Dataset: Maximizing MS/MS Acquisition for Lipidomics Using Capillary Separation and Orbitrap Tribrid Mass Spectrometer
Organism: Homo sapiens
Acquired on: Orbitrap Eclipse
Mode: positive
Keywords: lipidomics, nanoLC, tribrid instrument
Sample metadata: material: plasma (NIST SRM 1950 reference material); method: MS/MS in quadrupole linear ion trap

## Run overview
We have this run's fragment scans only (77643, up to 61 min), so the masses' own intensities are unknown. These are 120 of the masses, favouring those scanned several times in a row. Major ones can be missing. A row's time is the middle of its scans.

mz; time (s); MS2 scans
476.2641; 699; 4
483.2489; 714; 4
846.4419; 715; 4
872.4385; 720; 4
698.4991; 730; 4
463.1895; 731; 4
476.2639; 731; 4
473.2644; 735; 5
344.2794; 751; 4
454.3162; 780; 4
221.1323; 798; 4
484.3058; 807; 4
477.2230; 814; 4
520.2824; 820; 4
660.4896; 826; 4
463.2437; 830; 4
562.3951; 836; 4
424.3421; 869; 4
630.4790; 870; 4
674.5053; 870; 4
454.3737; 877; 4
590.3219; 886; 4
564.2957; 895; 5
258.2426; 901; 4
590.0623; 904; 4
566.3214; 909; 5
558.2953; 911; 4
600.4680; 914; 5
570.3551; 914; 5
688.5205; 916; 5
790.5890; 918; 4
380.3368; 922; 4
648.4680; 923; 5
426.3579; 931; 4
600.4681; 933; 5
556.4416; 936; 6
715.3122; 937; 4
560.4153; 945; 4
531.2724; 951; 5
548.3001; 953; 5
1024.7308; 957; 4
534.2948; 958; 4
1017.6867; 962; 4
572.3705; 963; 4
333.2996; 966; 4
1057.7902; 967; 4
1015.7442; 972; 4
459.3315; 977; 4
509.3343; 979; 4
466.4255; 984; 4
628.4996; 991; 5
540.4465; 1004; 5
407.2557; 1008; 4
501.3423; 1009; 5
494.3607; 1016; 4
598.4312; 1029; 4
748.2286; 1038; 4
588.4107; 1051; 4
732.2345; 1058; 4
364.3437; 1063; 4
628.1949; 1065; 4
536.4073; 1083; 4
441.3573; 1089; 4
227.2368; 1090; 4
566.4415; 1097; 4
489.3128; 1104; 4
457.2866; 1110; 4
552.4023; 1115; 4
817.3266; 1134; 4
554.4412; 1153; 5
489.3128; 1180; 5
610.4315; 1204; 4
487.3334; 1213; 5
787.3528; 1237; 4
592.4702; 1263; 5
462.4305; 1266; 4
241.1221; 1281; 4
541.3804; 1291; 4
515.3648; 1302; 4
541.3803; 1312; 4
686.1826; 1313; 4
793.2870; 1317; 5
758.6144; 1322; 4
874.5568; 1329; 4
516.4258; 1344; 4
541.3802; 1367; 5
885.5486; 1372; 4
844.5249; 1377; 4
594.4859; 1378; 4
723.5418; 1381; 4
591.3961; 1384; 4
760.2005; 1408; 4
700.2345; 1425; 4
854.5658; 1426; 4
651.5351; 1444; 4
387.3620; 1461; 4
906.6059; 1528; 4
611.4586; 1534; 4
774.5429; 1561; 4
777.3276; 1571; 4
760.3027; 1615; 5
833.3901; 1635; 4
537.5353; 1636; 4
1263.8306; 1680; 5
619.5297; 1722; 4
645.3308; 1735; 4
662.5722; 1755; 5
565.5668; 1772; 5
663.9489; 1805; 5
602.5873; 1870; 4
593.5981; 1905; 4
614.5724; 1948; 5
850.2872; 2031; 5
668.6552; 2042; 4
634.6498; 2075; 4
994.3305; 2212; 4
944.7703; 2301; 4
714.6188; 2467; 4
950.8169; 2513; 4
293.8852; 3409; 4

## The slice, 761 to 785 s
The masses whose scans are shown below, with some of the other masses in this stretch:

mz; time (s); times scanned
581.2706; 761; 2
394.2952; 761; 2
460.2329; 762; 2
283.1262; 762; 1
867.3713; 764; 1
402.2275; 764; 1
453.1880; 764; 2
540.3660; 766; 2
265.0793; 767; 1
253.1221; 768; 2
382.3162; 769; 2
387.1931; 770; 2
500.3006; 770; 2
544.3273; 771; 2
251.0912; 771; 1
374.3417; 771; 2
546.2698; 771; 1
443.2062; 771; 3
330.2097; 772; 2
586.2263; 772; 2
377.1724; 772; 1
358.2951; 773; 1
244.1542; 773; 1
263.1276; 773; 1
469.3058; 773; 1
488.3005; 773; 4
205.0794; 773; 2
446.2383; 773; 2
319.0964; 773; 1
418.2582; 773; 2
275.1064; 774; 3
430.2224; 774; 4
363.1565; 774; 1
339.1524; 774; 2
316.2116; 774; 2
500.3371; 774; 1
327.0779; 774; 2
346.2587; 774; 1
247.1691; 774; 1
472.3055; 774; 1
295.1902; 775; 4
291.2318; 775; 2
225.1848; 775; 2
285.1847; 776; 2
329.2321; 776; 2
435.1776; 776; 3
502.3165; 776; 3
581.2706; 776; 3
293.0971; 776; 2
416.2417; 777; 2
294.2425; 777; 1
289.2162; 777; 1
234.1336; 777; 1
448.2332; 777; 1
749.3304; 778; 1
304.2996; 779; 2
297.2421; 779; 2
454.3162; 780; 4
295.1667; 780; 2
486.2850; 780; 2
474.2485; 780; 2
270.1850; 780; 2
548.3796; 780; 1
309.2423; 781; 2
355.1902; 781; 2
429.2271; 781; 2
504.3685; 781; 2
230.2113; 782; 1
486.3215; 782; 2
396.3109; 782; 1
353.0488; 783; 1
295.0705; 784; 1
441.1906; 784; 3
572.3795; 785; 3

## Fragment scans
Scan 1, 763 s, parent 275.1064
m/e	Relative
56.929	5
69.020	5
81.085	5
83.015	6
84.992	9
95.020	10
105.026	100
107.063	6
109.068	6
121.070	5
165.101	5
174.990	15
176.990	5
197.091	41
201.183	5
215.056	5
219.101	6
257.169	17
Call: Tentative composition C19H15O2+. A better scan would help confirm this. Some main peaks are unassigned, so the spectrum may be mixed.

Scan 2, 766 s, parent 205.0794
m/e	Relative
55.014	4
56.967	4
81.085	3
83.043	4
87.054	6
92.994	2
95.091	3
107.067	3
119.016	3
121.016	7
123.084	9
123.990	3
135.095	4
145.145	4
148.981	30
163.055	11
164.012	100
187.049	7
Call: Tentative composition C11H13N2S+. A better scan would help confirm this. Some main peaks are unassigned, so the spectrum may be mixed.

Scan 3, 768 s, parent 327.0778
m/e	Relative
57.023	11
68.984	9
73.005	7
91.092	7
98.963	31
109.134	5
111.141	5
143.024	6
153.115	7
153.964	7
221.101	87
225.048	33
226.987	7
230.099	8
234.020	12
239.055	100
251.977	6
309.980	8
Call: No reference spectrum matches. Formula candidates: C15H14F3N2OS+ 0.21.

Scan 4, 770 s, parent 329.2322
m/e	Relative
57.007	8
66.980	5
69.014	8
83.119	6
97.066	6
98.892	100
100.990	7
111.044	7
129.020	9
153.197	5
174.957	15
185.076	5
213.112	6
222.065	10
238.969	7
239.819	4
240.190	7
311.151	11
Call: Tentative composition C18H33O5+. Some main peaks are unassigned, so the spectrum may be mixed.

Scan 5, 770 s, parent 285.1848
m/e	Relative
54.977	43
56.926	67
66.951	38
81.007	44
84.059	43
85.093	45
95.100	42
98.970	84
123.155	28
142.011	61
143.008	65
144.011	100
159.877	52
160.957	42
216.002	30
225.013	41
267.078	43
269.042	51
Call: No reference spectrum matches. Formula: undetermined.

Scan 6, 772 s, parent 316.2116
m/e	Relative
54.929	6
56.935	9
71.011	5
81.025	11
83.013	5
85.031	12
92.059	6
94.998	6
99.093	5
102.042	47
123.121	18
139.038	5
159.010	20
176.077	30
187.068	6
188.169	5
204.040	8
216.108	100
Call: Tentative composition C16H30NO5+. A better scan would help confirm this. Some main peaks are unassigned, so the spectrum may be mixed.

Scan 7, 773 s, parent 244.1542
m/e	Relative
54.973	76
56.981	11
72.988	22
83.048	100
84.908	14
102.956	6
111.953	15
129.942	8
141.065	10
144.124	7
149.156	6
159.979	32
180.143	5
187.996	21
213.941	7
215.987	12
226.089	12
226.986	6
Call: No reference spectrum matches. Formula: undetermined.

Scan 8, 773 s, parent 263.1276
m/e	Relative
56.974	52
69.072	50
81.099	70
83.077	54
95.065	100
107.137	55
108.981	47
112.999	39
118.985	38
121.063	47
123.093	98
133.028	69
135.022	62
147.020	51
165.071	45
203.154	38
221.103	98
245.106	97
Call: Tentative composition C15H19O4+. Some main peaks are unassigned, so the spectrum may be mixed.

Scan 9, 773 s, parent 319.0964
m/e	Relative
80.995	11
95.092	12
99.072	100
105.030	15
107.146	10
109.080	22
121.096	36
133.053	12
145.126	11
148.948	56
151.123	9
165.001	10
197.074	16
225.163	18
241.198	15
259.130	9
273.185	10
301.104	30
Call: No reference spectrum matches. Formula: undetermined.

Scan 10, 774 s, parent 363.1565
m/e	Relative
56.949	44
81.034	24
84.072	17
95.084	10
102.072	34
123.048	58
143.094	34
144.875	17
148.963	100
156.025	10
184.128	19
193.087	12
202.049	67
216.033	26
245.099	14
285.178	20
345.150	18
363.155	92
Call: Tentative composition C21H24NaO4+. This ion alone may not settle the call. Some main peaks are unassigned, so the spectrum may be mixed.

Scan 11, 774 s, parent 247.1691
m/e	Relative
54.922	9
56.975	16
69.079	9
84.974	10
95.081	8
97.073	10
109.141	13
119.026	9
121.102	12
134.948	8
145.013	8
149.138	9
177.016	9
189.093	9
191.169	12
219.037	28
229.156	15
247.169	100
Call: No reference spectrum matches. Formula: undetermined.

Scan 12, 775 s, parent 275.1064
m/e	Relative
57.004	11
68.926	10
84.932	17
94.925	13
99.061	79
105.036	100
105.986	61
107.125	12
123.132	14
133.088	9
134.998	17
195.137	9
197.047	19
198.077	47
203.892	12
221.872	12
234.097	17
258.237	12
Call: Ion formula C19H15O2+; adduct and structure open. A better scan would help confirm this. Some main peaks are unassigned, so the spectrum may be mixed.

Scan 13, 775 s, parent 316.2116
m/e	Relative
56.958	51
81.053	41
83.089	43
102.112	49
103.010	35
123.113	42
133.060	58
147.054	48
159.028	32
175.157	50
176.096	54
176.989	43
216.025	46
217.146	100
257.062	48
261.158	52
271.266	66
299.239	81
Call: Tentative composition C16H30NO5+. A better scan would help confirm this. Some main peaks are unassigned, so the spectrum may be mixed.

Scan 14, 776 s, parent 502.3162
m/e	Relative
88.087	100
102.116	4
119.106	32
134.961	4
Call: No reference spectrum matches. Formula: undetermined.

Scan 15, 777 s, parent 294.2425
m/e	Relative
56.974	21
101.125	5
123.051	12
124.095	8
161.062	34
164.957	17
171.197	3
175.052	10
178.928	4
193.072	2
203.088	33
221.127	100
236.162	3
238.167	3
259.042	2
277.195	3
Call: Tentative composition C18H32NO2+. Some main peaks are unassigned, so the spectrum may be mixed.

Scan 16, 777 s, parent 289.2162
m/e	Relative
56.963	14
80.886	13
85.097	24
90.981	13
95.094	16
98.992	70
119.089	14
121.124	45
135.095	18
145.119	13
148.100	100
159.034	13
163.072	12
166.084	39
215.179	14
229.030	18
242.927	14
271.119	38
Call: Tentative composition C19H29O2+. Some main peaks are unassigned, so the spectrum may be mixed.

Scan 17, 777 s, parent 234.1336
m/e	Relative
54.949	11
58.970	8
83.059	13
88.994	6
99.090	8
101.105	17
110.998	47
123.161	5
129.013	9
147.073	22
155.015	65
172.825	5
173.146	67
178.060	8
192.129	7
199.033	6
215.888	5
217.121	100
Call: Tentative composition C10H20NO5+. Some main peaks are unassigned, so the spectrum may be mixed.

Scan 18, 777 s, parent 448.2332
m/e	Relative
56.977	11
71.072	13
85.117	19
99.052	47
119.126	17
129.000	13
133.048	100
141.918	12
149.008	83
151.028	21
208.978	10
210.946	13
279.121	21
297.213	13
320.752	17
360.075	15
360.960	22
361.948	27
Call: Tentative composition C24H34NO7+. A better scan would help confirm this.

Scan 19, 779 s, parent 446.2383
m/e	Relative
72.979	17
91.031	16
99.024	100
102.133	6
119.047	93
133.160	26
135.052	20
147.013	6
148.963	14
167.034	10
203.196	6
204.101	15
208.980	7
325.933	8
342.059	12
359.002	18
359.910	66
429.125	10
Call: Tentative composition C21H36NO9+. A better scan would help confirm this. Some main peaks are unassigned, so the spectrum may be mixed.

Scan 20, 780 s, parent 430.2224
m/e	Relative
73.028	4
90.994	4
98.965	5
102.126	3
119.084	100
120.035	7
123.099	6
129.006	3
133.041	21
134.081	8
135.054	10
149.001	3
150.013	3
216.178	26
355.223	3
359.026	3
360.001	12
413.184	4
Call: Tentative composition C24H32NO6+.

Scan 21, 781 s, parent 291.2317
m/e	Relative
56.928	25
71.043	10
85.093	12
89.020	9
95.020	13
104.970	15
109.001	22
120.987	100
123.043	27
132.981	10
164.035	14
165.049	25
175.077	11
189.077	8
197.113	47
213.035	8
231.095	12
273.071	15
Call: Tentative composition C19H31O2+. Some main peaks are unassigned, so the spectrum may be mixed.

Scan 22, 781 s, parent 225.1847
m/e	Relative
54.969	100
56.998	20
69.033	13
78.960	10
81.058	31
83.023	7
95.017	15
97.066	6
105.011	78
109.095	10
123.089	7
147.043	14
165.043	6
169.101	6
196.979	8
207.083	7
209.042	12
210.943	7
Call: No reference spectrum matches. Formula: undetermined.

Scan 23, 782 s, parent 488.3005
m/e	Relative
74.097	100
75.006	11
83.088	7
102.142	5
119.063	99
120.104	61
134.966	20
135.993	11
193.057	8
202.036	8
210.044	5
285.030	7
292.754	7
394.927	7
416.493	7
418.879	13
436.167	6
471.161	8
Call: Tentative composition C28H42NO6+. Some main peaks are unassigned, so the spectrum may be mixed.

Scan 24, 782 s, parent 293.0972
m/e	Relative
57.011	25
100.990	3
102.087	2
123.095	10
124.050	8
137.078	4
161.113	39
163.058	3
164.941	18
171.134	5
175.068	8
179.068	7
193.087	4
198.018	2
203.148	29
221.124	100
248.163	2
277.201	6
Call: Ion formula C19H14FO2+; adduct and structure open. A better scan would help confirm this. Some main peaks are unassigned, so the spectrum may be mixed.

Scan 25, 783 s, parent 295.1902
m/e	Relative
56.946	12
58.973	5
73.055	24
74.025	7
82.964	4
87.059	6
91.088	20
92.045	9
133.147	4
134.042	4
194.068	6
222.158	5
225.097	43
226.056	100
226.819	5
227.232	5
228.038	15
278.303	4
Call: Likely siloxane background ion. A better scan would help confirm this.

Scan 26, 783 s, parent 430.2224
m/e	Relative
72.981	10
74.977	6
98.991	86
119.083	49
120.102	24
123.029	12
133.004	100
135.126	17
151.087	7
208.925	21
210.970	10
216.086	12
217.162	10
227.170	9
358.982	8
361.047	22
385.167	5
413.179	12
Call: Tentative composition C24H32NO6+. A better scan would help confirm this. Some main peaks are unassigned, so the spectrum may be mixed.

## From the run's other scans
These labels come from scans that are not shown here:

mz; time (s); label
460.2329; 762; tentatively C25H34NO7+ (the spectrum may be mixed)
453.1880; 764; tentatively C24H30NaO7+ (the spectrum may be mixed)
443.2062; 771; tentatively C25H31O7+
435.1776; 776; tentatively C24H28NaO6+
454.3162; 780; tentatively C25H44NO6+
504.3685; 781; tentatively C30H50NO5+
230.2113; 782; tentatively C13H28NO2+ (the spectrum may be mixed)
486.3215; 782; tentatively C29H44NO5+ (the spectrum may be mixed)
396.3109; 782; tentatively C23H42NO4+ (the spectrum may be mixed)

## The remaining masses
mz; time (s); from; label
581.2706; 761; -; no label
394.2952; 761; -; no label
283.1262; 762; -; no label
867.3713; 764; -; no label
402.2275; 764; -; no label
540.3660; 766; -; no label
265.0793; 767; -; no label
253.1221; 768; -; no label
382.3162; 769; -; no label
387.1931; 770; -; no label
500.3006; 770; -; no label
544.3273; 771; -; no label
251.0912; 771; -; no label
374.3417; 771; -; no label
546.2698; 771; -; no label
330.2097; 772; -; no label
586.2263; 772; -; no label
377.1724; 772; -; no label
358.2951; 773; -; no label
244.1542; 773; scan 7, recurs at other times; no label (perhaps background, or a peak's tail)
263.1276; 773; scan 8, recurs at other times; tentatively C15H19O4+ (the spectrum may be mixed) (perhaps background, or a peak's tail)
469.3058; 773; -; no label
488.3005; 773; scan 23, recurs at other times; tentatively C28H42NO6+ (the spectrum may be mixed) (perhaps background, or a peak's tail)
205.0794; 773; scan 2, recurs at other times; tentatively C11H13N2S+ (the spectrum may be mixed) (perhaps background, or a peak's tail)
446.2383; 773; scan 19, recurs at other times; tentatively C21H36NO9+ (the spectrum may be mixed) (perhaps background, or a peak's tail)
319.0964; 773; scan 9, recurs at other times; no label (perhaps background, or a peak's tail)
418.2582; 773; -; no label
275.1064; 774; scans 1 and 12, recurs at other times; tentatively C19H15O2+ (the spectrum may be mixed) (perhaps background, or a peak's tail)
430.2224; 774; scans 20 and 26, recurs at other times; tentatively C24H32NO6+ (perhaps background, or a peak's tail)
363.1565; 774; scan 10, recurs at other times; tentatively C21H24NaO4+ (the spectrum may be mixed) (perhaps background, or a peak's tail)
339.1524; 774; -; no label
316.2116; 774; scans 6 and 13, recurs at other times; tentatively C16H30NO5+ (the spectrum may be mixed) (perhaps background, or a peak's tail)
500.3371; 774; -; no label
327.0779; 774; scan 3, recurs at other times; no label (perhaps background, or a peak's tail)
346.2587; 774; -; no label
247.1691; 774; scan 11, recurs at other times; no label (perhaps background, or a peak's tail)
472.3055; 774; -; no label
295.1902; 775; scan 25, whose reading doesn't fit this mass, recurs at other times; no label (perhaps background, or a peak's tail)
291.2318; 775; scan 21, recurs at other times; tentatively C19H31O2+ (the spectrum may be mixed) (perhaps background, or a peak's tail)
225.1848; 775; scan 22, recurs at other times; no label (perhaps background, or a peak's tail)
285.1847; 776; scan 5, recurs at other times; no label (perhaps background, or a peak's tail)
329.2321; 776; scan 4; tentatively C18H33O5+ (the spectrum may be mixed)
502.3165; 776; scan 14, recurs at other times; no label (perhaps background, or a peak's tail)
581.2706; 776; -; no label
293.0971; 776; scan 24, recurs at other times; probably C19H14FO2+ (the spectrum may be mixed) (perhaps background, or a peak's tail)
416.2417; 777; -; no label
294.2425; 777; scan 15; tentatively C18H32NO2+ (the spectrum may be mixed)
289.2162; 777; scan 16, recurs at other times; tentatively C19H29O2+ (the spectrum may be mixed) (perhaps background, or a peak's tail)
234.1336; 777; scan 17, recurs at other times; tentatively C10H20NO5+ (the spectrum may be mixed) (perhaps background, or a peak's tail)
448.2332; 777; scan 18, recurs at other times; tentatively C24H34NO7+ (perhaps background, or a peak's tail)
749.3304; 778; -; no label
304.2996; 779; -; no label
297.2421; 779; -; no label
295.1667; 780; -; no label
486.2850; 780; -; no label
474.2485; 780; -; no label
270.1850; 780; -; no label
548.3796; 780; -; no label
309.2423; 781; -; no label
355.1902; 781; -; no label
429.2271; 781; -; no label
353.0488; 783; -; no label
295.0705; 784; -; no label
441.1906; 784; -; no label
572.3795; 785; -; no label